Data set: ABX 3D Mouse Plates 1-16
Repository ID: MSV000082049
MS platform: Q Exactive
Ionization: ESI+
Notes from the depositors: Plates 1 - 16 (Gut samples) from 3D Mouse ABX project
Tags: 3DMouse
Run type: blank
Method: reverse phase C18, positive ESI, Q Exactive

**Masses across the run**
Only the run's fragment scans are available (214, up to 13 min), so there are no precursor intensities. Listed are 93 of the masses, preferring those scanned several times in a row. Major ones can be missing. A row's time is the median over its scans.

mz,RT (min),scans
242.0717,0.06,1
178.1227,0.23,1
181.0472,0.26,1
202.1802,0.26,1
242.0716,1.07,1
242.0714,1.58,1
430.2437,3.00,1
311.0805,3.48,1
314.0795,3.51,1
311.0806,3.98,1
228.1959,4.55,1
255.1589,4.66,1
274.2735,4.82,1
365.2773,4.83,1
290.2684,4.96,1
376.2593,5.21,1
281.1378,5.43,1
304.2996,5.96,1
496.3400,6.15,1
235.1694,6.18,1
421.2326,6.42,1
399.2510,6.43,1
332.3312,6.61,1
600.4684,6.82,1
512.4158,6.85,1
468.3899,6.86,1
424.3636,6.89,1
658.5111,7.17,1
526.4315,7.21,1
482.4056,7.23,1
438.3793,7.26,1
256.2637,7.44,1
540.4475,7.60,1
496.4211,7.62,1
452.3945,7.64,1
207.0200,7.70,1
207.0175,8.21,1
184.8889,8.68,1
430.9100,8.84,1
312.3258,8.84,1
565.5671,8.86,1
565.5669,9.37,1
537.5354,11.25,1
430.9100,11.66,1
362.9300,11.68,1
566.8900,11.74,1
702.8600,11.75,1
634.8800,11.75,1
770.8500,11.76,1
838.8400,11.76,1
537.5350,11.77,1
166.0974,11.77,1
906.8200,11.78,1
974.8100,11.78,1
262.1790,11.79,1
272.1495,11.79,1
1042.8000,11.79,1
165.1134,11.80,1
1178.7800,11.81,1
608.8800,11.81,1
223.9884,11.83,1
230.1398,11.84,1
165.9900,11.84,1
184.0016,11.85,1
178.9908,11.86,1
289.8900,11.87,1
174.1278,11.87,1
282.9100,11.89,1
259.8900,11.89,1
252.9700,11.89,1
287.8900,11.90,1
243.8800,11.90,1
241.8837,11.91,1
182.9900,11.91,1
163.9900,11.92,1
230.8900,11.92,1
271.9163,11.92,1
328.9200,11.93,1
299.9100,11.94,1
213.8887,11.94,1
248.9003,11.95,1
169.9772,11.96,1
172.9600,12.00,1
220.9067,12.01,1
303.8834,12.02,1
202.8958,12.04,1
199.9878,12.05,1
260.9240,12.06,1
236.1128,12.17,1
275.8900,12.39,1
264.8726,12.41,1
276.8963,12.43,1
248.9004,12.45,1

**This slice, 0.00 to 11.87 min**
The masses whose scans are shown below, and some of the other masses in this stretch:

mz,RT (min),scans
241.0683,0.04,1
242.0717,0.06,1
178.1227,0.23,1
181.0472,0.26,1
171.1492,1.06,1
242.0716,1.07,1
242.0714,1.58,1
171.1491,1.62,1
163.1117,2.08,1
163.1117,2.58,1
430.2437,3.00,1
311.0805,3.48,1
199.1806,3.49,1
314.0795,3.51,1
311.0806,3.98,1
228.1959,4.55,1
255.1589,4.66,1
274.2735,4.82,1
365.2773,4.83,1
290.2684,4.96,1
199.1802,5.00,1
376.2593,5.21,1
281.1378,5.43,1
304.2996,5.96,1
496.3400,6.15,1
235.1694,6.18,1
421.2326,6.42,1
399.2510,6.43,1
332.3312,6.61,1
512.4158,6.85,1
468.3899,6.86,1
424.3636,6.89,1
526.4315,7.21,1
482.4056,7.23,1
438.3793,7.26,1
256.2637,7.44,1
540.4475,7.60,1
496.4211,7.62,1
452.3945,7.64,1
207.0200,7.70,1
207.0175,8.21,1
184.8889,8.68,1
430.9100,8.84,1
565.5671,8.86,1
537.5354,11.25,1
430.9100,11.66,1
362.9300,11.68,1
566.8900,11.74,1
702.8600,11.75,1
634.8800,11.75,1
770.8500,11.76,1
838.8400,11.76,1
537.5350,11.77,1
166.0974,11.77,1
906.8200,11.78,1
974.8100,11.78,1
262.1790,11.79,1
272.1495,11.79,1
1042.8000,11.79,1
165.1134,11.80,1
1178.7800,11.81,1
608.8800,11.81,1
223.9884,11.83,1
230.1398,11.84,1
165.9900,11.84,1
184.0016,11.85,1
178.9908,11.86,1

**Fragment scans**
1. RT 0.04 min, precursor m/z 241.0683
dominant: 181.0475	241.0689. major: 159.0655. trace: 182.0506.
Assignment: [M+Na]+ of C9H14O6: triacetin, CC(=O)OCC(COC(C)=O)OC(C)=O, or an isomer much like it. (p = 0.96). Class: Glycerolipids.
Peak formulas, by exact mass: 241.0689 = C9H14NaO6+ (precursor); 181.0475 = C7H10NaO4+ (C2H4O2 lost); 159.0655 = C7H11O4+ (C2H3NaO2 lost)
Chance of each structure for C9H14O6 [M+Na]+: triacetin, CC(=O)OCC(COC(C)=O)OC(C)=O, p=0.45; not listed, p=0.55

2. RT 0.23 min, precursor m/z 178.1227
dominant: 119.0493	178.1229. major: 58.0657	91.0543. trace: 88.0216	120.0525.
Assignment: The ion is C11H16NO+. (p = 1.00). Class: Benzene and substituted derivatives.
Peak formulas, by exact mass: 178.1229 = C11H16NO+ (precursor); 119.0493 = C8H7O+ (C3H9N lost); 91.0543 = C7H7+ (C4H9NO lost); 58.0657 = C3H8N+ (C8H8O lost)
Chance of each structure for C11H16NO [M]+: (3-formylphenyl)methyl-trimethylazanium, C[N+](C)(C)Cc1cccc(C=O)c1, p=0.29; (2-formylphenyl)methyl-trimethylazanium, C[N+](C)(C)Cc1ccccc1C=O, p=0.27; trimethyl(phenacyl)azanium, C[N+](C)(C)CC(=O)c1ccccc1, p=0.16; (4-formylphenyl)methyl-trimethylazanium, C[N+](C)(C)Cc1ccc(C=O)cc1, p=0.04; not listed, p=0.24

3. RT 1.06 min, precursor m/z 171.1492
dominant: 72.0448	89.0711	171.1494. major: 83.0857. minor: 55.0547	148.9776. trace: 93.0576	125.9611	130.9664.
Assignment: C9H19N2O+; most likely C9H18N2O as [M+H]+. No structure assigned. (p = 0.90).
Peak formulas, by exact mass: 171.1494 = C9H19N2O+ (precursor); 89.0711 = C3H9N2O+ (C6H10 lost); 83.0857 = C6H11+ (C3H8N2O lost); 72.0448 = C3H6NO+ (C6H13N lost); 55.0547 = C4H7+ (C5H12N2O lost)
Chance of each structure for C9H18N2O [M+H]+: 3-Cyclohexyl-1,1-dimethylurea, CN(C)C(=O)NC1CCCCC1, p=0.28; not listed, p=0.72

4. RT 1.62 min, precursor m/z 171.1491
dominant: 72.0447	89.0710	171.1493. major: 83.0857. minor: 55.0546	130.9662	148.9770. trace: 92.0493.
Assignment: C9H19N2O+; most likely C9H18N2O as [M+H]+. No structure assigned. (p = 0.90).
Peak formulas, by exact mass: 171.1493 = C9H19N2O+ (precursor); 89.0710 = C3H9N2O+ (C6H10 lost); 83.0857 = C6H11+ (C3H8N2O lost); 72.0447 = C3H6NO+ (C6H13N lost); 55.0546 = C4H7+ (C5H12N2O lost)
Chance of each structure for C9H18N2O [M+H]+: 3-Cyclohexyl-1,1-dimethylurea, CN(C)C(=O)NC1CCCCC1, p=0.28; not listed, p=0.72

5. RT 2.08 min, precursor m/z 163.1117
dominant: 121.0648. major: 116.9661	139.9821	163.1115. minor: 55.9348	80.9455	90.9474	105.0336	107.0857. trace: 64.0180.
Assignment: C11H15O+; most likely C11H14O as [M+H]+. No structure assigned. (p = 0.91).
Peak formulas, by exact mass: 163.1115 = C11H15O+ (precursor); 121.0648 = C8H9O+ (C3H6 lost); 107.0857 = C8H11+ (C3H4O lost); 105.0336 = C7H5O+ (C4H10 lost)
Chance of each structure for C11H14O [M+H]+: 4'-Isopropylacetophenone, CC(=O)c1ccc(C(C)C)cc1, p=0.44; not listed, p=0.56

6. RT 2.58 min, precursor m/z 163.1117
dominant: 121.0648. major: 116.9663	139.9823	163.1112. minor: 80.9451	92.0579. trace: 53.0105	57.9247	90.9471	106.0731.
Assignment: C11H15O+; most likely C11H14O as [M+H]+. No structure assigned. (p = 0.90).
Peak formulas, by exact mass: 163.1112 = C11H15O+ (precursor); 121.0648 = C8H9O+ (C3H6 lost)
Chance of each structure for C11H14O [M+H]+: 4'-Isopropylacetophenone, CC(=O)c1ccc(C(C)C)cc1, p=0.44; not listed, p=0.56

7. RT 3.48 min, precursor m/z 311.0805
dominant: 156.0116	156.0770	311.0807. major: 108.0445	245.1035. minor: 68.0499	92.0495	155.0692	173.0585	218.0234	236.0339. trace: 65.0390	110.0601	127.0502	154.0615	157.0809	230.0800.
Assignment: [M+H]+, C12H14N4O4S, COc1cc(NS(=O)(=O)c2ccc(N)cc2)nc(OC)n1, Sulfadimethoxine [level 2] Alternative with the same formula: Sulfadoxine (COc1ncnc(NS(=O)(=O)c2ccc(N)cc2)c1OC). Belongs to Benzenoids / Benzene and substituted derivatives.
Peak formulas, by exact mass: 311.0807 = C12H15N4O4S+ (precursor); 245.1035 = C12H13N4O2+ (H2O2S lost); 218.0234 = C6H8N3O4S+ (C6H7N lost); 156.0770 = C6H10N3O2+ (C6H5NO2S lost); 156.0116 = C6H6NO2S+ (C6H9N3O2 lost); 154.0615 = C6H8N3O2+ (C6H7NO2S lost); 127.0502 = C5H7N2O2+ (C7H8N2O2S lost); 110.0601 = C6H8NO+; 108.0445 = C6H6NO+; 92.0495 = C6H6N+; 65.0390 = C5H5+

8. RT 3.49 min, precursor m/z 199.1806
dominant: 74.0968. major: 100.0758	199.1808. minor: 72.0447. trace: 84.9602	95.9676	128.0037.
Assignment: C11H23N2O+; most likely C11H22N2O as [M+H]+. No structure assigned. (p = 0.95). Class: Organic carbonic acids and derivatives.
Peak formulas, by exact mass: 199.1808 = C11H23N2O+ (precursor); 100.0758 = C5H10NO+ (C6H13N lost); 74.0968 = C4H12N+ (C7H11NO lost); 72.0447 = C3H6NO+ (C8H17N lost)
Chance of each structure for C11H22N2O [M+H]+: 3-cyclohexyl-1,1-diethylurea, CCN(CC)C(=O)NC1CCCCC1, p=0.20; not listed, p=0.80

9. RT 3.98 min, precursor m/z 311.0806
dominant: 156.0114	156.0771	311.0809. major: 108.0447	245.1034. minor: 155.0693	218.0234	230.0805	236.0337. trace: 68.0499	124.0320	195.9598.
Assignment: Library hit: Sulfadimethoxine; C12H14N4O4S; [M+H]+; COc1cc(NS(=O)(=O)c2ccc(N)cc2)nc(OC)n1. Belongs to Benzene and substituted derivatives.
Peak formulas, by exact mass: 311.0809 = C12H15N4O4S+ (precursor); 245.1034 = C12H13N4O2+ (H2O2S lost); 218.0234 = C6H8N3O4S+ (*S(=O)(=O)Nc1cc(OC)nc(OC)n1); 156.0771 = C6H10N3O2+ (*Nc1cc(OC)nc(OC)n1); 156.0114 = C6H6NO2S+ (*S(=O)(=O)c1ccc(N)cc1); 108.0447 = C6H6NO+

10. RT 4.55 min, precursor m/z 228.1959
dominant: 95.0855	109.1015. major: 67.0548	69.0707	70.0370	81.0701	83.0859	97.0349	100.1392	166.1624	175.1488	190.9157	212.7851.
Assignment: The ion is C13H26NO2+. (p = 1.00).
Peak formulas, by exact mass: 175.1488 = C13H19+ (2 H2O + NH3 lost); 109.1015 = C8H13+ (C5H13NO2 lost); 95.0855 = C7H11+ (C6H15NO2 lost); 83.0859 = C6H11+ (C7H15NO2 lost); 81.0701 = C6H9+ (C7H17NO2 lost); 69.0707 = C5H9+ (C8H17NO2 lost); 67.0548 = C5H7+ (C8H19NO2 lost)

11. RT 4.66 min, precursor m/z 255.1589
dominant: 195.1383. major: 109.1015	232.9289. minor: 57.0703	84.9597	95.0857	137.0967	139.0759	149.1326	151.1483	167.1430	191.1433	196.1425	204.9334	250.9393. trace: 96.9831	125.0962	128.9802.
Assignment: C14H23O4+; most likely C14H22O4 as [M+H]+. No structure assigned. (p = 0.90).
Peak formulas, by exact mass: 195.1383 = C12H19O2+ (C2H4O2 lost); 191.1433 = C13H19O+ (CH2O2 + H2O lost); 167.1430 = C11H19O+ (C3H4O3 lost); 151.1483 = C11H19+ (C3H4O4 lost); 149.1326 = C11H17+ (C3H6O4 lost); 139.0759 = C8H11O2+ (C6H12O2 lost); 137.0967 = C9H13O+ (C5H10O3 lost); 109.1015 = C8H13+ (C6H10O4 lost); 95.0857 = C7H11+ (C7H12O4 lost); 57.0703 = C4H9+ (C10H14O4 lost)

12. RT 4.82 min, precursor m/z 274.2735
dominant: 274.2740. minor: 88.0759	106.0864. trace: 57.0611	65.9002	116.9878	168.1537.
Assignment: The ion is C16H36NO2+. (p = 0.99).
Peak formulas, by exact mass: 274.2740 = C16H36NO2+ (precursor); 106.0864 = C4H12NO2+ (C12H24 lost); 88.0759 = C4H10NO+ (C12H26O lost)

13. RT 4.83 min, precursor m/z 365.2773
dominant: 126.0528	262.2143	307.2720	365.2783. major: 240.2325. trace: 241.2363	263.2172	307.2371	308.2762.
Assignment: [M+Na]+ of C19H38N2O3: Lauramidopropyl betaine, CCCCCCCCCCCC(=O)NCCC[N+](C)(C)CC(=O)[O-], or an isomer much like it. (p = 0.94). Class: Carboxylic acids and derivatives.
Peak formulas, by exact mass: 365.2783 = C19H38N2NaO3+ (precursor); 307.2720 = C17H36N2NaO+ (C2H2O2 lost); 262.2143 = C15H29NNaO+ (C4H9NO2 lost); 240.2325 = C15H30NO+ (C4H8NNaO2 lost); 126.0528 = C4H9NNaO2+

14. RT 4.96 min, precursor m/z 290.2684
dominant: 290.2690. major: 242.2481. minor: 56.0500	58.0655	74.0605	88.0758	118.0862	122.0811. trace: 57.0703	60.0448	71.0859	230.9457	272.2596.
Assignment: The ion is C16H36NO3+. (p = 0.99). Class: Organonitrogen compounds.
Peak formulas, by exact mass: 290.2690 = C16H36NO3+ (precursor); 242.2481 = C15H32NO+ (CH4O2 lost); 122.0811 = C4H12NO3+ (C12H24 lost); 118.0862 = C5H12NO2+ (C11H24O lost); 88.0758 = C4H10NO+; 74.0605 = C3H8NO+; 71.0859 = C5H11+; 58.0655 = C3H8N+; 56.0500 = C3H6N+

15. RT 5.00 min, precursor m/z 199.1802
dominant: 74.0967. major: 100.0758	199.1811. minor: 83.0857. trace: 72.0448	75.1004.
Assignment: C11H23N2O+; most likely C11H22N2O as [M+H]+. No structure assigned. (p = 0.96). Class: Organic carbonic acids and derivatives.
Peak formulas, by exact mass: 199.1811 = C11H23N2O+ (precursor); 100.0758 = C5H10NO+ (C6H13N lost); 83.0857 = C6H11+ (C5H12N2O lost); 74.0967 = C4H12N+ (C7H11NO lost)
Chance of each structure for C11H22N2O [M+H]+: 3-cyclohexyl-1,1-diethylurea, CCN(CC)C(=O)NC1CCCCC1, p=0.20; not listed, p=0.80

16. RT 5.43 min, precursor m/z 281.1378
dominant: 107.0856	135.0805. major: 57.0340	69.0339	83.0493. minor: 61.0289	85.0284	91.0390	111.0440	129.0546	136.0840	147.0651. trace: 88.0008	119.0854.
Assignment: The ion is C15H21O5+. (p = 1.00).
Peak formulas, by exact mass: 147.0651 = C6H11O4+ (C9H10O lost); 135.0805 = C9H11O+ (C6H10O4 lost); 129.0546 = C6H9O3+ (C9H12O2 lost); 111.0440 = C6H7O2+ (C9H14O3 lost); 107.0856 = C8H11+ (C7H10O5 lost); 91.0390 = C3H7O3+ (C12H14O2 lost); 85.0284 = C4H5O2+ (C11H16O3 lost); 83.0493 = C5H7O+ (C10H14O4 lost); 69.0339 = C4H5O+; 61.0289 = C2H5O2+; 57.0340 = C3H5O+
Chance of each structure for C15H22O6 [M+H-H2O]+: Cc1ccc(C2OC(CO)C(O)C(C(O)CO)O2)cc1C, p=0.27; Cc1ccc(C2OCC(O)C(C(O)C(O)CO)O2)cc1C, p=0.09; Cc1ccc(C2OCC(O)C(C(O)C(O)CO)O2)c(C)c1, p=0.07; not listed, p=0.57

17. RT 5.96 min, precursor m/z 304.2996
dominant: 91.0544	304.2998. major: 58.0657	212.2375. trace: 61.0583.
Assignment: [M]+ of C21H38N: Benzododecinium, CCCCCCCCCCCC[N+](C)(C)Cc1ccccc1, or an isomer much like it. (p = 0.97). Class: Benzene and substituted derivatives.
Peak formulas, by exact mass: 304.2998 = C21H38N+ (precursor); 212.2375 = C14H30N+ (C7H8 lost); 91.0544 = C7H7+; 58.0657 = C3H8N+

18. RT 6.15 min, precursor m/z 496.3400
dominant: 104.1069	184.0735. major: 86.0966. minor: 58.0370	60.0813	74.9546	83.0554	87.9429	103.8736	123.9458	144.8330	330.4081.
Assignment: Fragments are those of a lysophosphatidylcholine. Mass fits LPC 16:0, C24H50NO7P, as [M+H]+. Branching and the place of the chain on the backbone are not determined.
Peak formulas, by exact mass: 184.0735 = C5H15NO4P+; 104.1069 = C5H14NO+; 86.0966 = C5H12N+; 60.0813 = C3H10N+

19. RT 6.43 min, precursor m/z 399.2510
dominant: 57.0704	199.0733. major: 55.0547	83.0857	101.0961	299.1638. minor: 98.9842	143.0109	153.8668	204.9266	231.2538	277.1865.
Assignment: Best structure, with high confidence: Tri(butoxyethyl)phosphate, CCCCOCCOP(=O)(OCCOCCCC)OCCOCCCC (C18H39O7P, [M+H]+). (p = 0.97). Class: Organic phosphoric acids and derivatives.
Peak formulas, by exact mass: 199.0733 = C6H16O5P+; 143.0109 = C2H8O5P+; 101.0961 = C6H13O+ (*CCOCCCC); 98.9842 = H4O4P+; 83.0857 = C6H11+; 57.0704 = C4H9+ (*CCCC); 55.0547 = C4H7+
Chance of each structure for C18H39O7P [M+H]+: Tri(butoxyethyl)phosphate, CCCCOCCOP(=O)(OCCOCCCC)OCCOCCCC, p=0.97; not listed, p=0.03

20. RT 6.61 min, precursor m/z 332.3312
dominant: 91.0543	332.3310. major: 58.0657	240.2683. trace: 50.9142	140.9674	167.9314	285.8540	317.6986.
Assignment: The ion is C23H42N+. (p = 1.00). Class: Benzene and substituted derivatives.
Peak formulas, by exact mass: 332.3310 = C23H42N+ (precursor); 240.2683 = C16H34N+ (C7H8 lost); 91.0543 = C7H7+; 58.0657 = C3H8N+

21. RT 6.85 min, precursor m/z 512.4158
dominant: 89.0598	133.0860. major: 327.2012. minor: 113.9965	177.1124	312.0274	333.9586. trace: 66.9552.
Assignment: C26H58NO8+; most likely C26H54O8 as [M+NH4]+. No structure assigned. (p = 0.96). Class: Organooxygen compounds.
Peak formulas, by exact mass: 327.2012 = C14H31O8+ (C12H27N lost); 177.1124 = C8H17O4+; 133.0860 = C6H13O3+; 89.0598 = C4H9O2+

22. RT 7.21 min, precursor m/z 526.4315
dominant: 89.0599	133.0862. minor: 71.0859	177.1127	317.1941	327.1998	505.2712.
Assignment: C27H60NO8+; most likely C27H56O8 as [M+NH4]+. No structure assigned. (p = 0.97). Class: Organooxygen compounds.
Peak formulas, by exact mass: 71.0859 = C5H11+
Chance of each structure for C27H56O8 [M+NH4]+: CCCCCCCCCCCCCOCCOCCOCCOCCOCCOCCOCCO, p=0.19; CCCCCCCCCCCC(C)OCCOCCOCCOCCOCCOCCOCCO (in silico), p=0.10; not listed, p=0.71

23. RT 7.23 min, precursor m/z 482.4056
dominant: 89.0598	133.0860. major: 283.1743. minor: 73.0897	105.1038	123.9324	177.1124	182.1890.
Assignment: C25H56NO7+; most likely C25H52O7 as [M+NH4]+. No structure assigned. (p = 0.92). Class: Organooxygen compounds.
Peak formulas, by exact mass: 283.1743 = C12H27O7+ (C13H29N lost)
Chance of each structure for C25H52O7 [M+NH4]+: CCCCCCCCCCCCCOCCOCCOCCOCCOCCOCCO, p=0.28; CCCCCCCCCCCC(C)OCCOCCOCCOCCOCCOCCO (in silico), p=0.06; not listed, p=0.66

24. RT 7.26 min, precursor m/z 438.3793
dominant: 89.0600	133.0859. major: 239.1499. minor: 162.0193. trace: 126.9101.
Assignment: The ion is C23H52NO6+. (p = 0.93). Class: Organooxygen compounds.
Peak formulas, by exact mass: 239.1499 = C10H23O6+ (C13H29N lost)
Chance of each structure for C23H48O6 [M+NH4]+: 2-[2-[2-[2-(2-tridecoxyethoxy)ethoxy]ethoxy]ethoxy]ethanol, CCCCCCCCCCCCCOCCOCCOCCOCCOCCO, p=0.15; not listed, p=0.85

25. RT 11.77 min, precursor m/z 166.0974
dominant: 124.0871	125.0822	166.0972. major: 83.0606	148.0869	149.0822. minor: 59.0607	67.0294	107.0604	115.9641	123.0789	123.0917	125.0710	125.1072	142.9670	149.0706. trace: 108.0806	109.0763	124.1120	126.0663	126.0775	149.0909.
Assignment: C8H12N3O+; most likely C8H11N3O as [M+H]+. No structure assigned. (p = 0.98).
Peak formulas, by exact mass: 166.0972 = C8H12N3O+ (precursor); 149.0706 = C8H9N2O+ (NH3 lost); 148.0869 = C8H10N3+ (H2O lost); 125.0710 = C6H9N2O+ (C2H3N lost); 124.0871 = C6H10N3+ (C2H2O lost); 123.0917 = C7H11N2+ (HNCO lost); 107.0604 = C6H7N2+ (C2H5NO lost); 83.0606 = C4H7N2+ (C4H5NO lost); 67.0294 = C3H3N2+ (C5H9NO lost); 59.0607 = C2H7N2+ (C6H5NO lost)

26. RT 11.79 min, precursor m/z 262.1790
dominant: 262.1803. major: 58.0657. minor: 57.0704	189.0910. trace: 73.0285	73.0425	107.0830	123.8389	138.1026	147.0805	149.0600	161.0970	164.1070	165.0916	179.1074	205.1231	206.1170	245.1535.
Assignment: The ion is C16H24NO2+. (p = 1.00).
Peak formulas, by exact mass: 262.1803 = C16H24NO2+ (precursor); 245.1535 = C16H21O2+ (NH3 lost); 206.1170 = C12H16NO2+ (C4H8 lost); 189.0910 = C12H13O2+ (C4H11N lost); 179.1074 = C11H15O2+ (C5H9N lost); 165.0916 = C10H13O2+ (C6H11N lost); 164.1070 = C10H14NO+ (C6H10O lost); 149.0600 = C9H9O2+ (C7H15N lost); 58.0657 = C3H8N+; 57.0704 = C4H9+

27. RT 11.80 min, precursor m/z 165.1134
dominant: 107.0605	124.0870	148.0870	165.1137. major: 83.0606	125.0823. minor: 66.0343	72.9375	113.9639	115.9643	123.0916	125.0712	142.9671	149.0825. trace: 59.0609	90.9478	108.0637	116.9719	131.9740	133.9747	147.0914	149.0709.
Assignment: The ion is C8H13N4+. (p = 1.00).
Peak formulas, by exact mass: 165.1137 = C8H13N4+ (precursor); 149.0825 = C7H9N4+ (CH4 lost); 148.0870 = C8H10N3+ (NH3 lost); 125.0823 = C5H9N4+ (C3H4 lost); 124.0870 = C6H10N3+ (C2H3N lost); 123.0916 = C7H11N2+ (CH2N2 lost); 107.0605 = C6H7N2+ (C2H6N2 lost); 83.0606 = C4H7N2+ (C4H6N2 lost); 66.0343 = C4H4N+ (C4H9N3 lost)

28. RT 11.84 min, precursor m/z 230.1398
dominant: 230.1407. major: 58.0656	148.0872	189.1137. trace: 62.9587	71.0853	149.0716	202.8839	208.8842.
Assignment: The ion is C12H16N5+. (p = 1.00). Class: Diazines.
Peak formulas, by exact mass: 230.1407 = C12H16N5+ (precursor); 189.1137 = C10H13N4+ (C2H3N lost); 148.0872 = C8H10N3+ (C4H6N2 lost); 71.0853 = C5H11+ (C7H5N5 lost); 58.0656 = C3H8N+ (C9H8N4 lost)

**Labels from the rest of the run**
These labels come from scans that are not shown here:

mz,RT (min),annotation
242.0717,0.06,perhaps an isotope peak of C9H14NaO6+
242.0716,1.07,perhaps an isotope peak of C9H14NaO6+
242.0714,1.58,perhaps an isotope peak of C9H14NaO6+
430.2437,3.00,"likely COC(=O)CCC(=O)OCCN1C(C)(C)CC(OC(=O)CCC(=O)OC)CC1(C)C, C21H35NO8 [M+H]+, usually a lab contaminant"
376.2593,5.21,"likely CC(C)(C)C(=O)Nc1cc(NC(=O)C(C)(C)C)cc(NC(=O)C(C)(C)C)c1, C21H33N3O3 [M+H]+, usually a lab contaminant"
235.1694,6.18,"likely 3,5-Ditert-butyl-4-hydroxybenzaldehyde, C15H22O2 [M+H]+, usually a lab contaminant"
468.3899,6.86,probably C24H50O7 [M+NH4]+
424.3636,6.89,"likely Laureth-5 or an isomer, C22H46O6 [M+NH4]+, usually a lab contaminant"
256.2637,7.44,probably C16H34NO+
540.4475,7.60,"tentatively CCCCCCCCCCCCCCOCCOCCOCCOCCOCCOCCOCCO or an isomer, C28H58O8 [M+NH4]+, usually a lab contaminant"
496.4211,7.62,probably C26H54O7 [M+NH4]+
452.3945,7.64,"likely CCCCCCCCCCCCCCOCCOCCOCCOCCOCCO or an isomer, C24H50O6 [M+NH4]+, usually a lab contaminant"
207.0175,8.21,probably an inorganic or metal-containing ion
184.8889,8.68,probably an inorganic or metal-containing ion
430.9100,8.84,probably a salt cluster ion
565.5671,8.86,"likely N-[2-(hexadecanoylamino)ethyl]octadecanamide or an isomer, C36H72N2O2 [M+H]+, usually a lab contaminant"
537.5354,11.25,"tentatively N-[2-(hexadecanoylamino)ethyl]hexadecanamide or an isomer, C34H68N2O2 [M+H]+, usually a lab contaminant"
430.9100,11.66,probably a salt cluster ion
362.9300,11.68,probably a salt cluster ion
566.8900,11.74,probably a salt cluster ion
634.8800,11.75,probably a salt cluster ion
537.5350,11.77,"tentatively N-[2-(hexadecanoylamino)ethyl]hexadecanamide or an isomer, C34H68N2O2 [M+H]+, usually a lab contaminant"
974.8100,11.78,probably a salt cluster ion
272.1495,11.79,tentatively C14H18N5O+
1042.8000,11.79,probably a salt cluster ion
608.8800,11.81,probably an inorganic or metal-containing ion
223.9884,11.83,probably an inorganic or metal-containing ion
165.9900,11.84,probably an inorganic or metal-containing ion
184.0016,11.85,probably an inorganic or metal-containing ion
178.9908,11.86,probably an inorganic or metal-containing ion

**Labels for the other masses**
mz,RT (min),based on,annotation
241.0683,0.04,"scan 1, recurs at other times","triacetin or an isomer, C9H14O6 [M+Na]+ (perhaps background, or a peak's tail)"
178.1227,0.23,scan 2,C11H16NO+
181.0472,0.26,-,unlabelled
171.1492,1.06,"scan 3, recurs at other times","probably C9H18N2O [M+H]+ (perhaps background, or a peak's tail)"
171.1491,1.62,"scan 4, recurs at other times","probably C9H18N2O [M+H]+ (perhaps background, or a peak's tail)"
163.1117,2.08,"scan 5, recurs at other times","probably C11H14O [M+H]+ (perhaps background, or a peak's tail)"
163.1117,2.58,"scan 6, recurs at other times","probably C11H14O [M+H]+ (perhaps background, or a peak's tail)"
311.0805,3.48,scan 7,"putatively Sulfadimethoxine or an isomer, C12H14N4O4S [M+H]+, often an added standard"
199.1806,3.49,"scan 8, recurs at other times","probably C11H22N2O [M+H]+ (perhaps background, or a peak's tail)"
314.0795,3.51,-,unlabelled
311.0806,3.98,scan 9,"putatively Sulfadimethoxine, C12H14N4O4S [M+H]+, often an added standard"
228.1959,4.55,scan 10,C13H26NO2+
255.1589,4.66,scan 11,probably C14H22O4 [M+H]+
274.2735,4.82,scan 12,C16H36NO2+
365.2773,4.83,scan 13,"Lauramidopropyl betaine or an isomer, C19H38N2O3 [M+Na]+, usually a lab contaminant"
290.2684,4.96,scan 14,C16H36NO3+
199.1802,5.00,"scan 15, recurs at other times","probably C11H22N2O [M+H]+ (perhaps background, or a peak's tail)"
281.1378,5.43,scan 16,C15H21O5+
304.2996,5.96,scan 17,"Benzododecinium or an isomer, C21H38N [M]+, usually a lab contaminant"
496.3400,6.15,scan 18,"LPC 16:0, C24H50NO7P [M+H]+"
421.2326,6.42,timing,"probably [M+Na]+ of the molecule that gives 399.2510 (Tri(butoxyethyl)phosphate), usually a lab contaminant"
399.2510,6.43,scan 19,"Tri(butoxyethyl)phosphate, C18H39O7P [M+H]+, usually a lab contaminant"
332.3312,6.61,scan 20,C23H42N+
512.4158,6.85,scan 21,probably C26H54O8 [M+NH4]+
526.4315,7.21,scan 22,probably C27H56O8 [M+NH4]+
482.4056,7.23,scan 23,probably C25H52O7 [M+NH4]+
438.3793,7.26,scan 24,C23H52NO6+
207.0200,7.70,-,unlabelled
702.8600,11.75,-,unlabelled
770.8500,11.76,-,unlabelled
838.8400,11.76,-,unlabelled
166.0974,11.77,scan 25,probably C8H11N3O [M+H]+
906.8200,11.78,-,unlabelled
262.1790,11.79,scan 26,C16H24NO2+
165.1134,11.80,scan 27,C8H13N4+
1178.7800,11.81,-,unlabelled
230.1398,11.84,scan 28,C12H16N5+

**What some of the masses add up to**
- At 6.43 min, 2 masses probably come from one molecule, Tri(butoxyethyl)phosphate (C18H39O7P), usually a lab contaminant: 399.2510 [M+H]+ and 421.2326 [M+Na]+.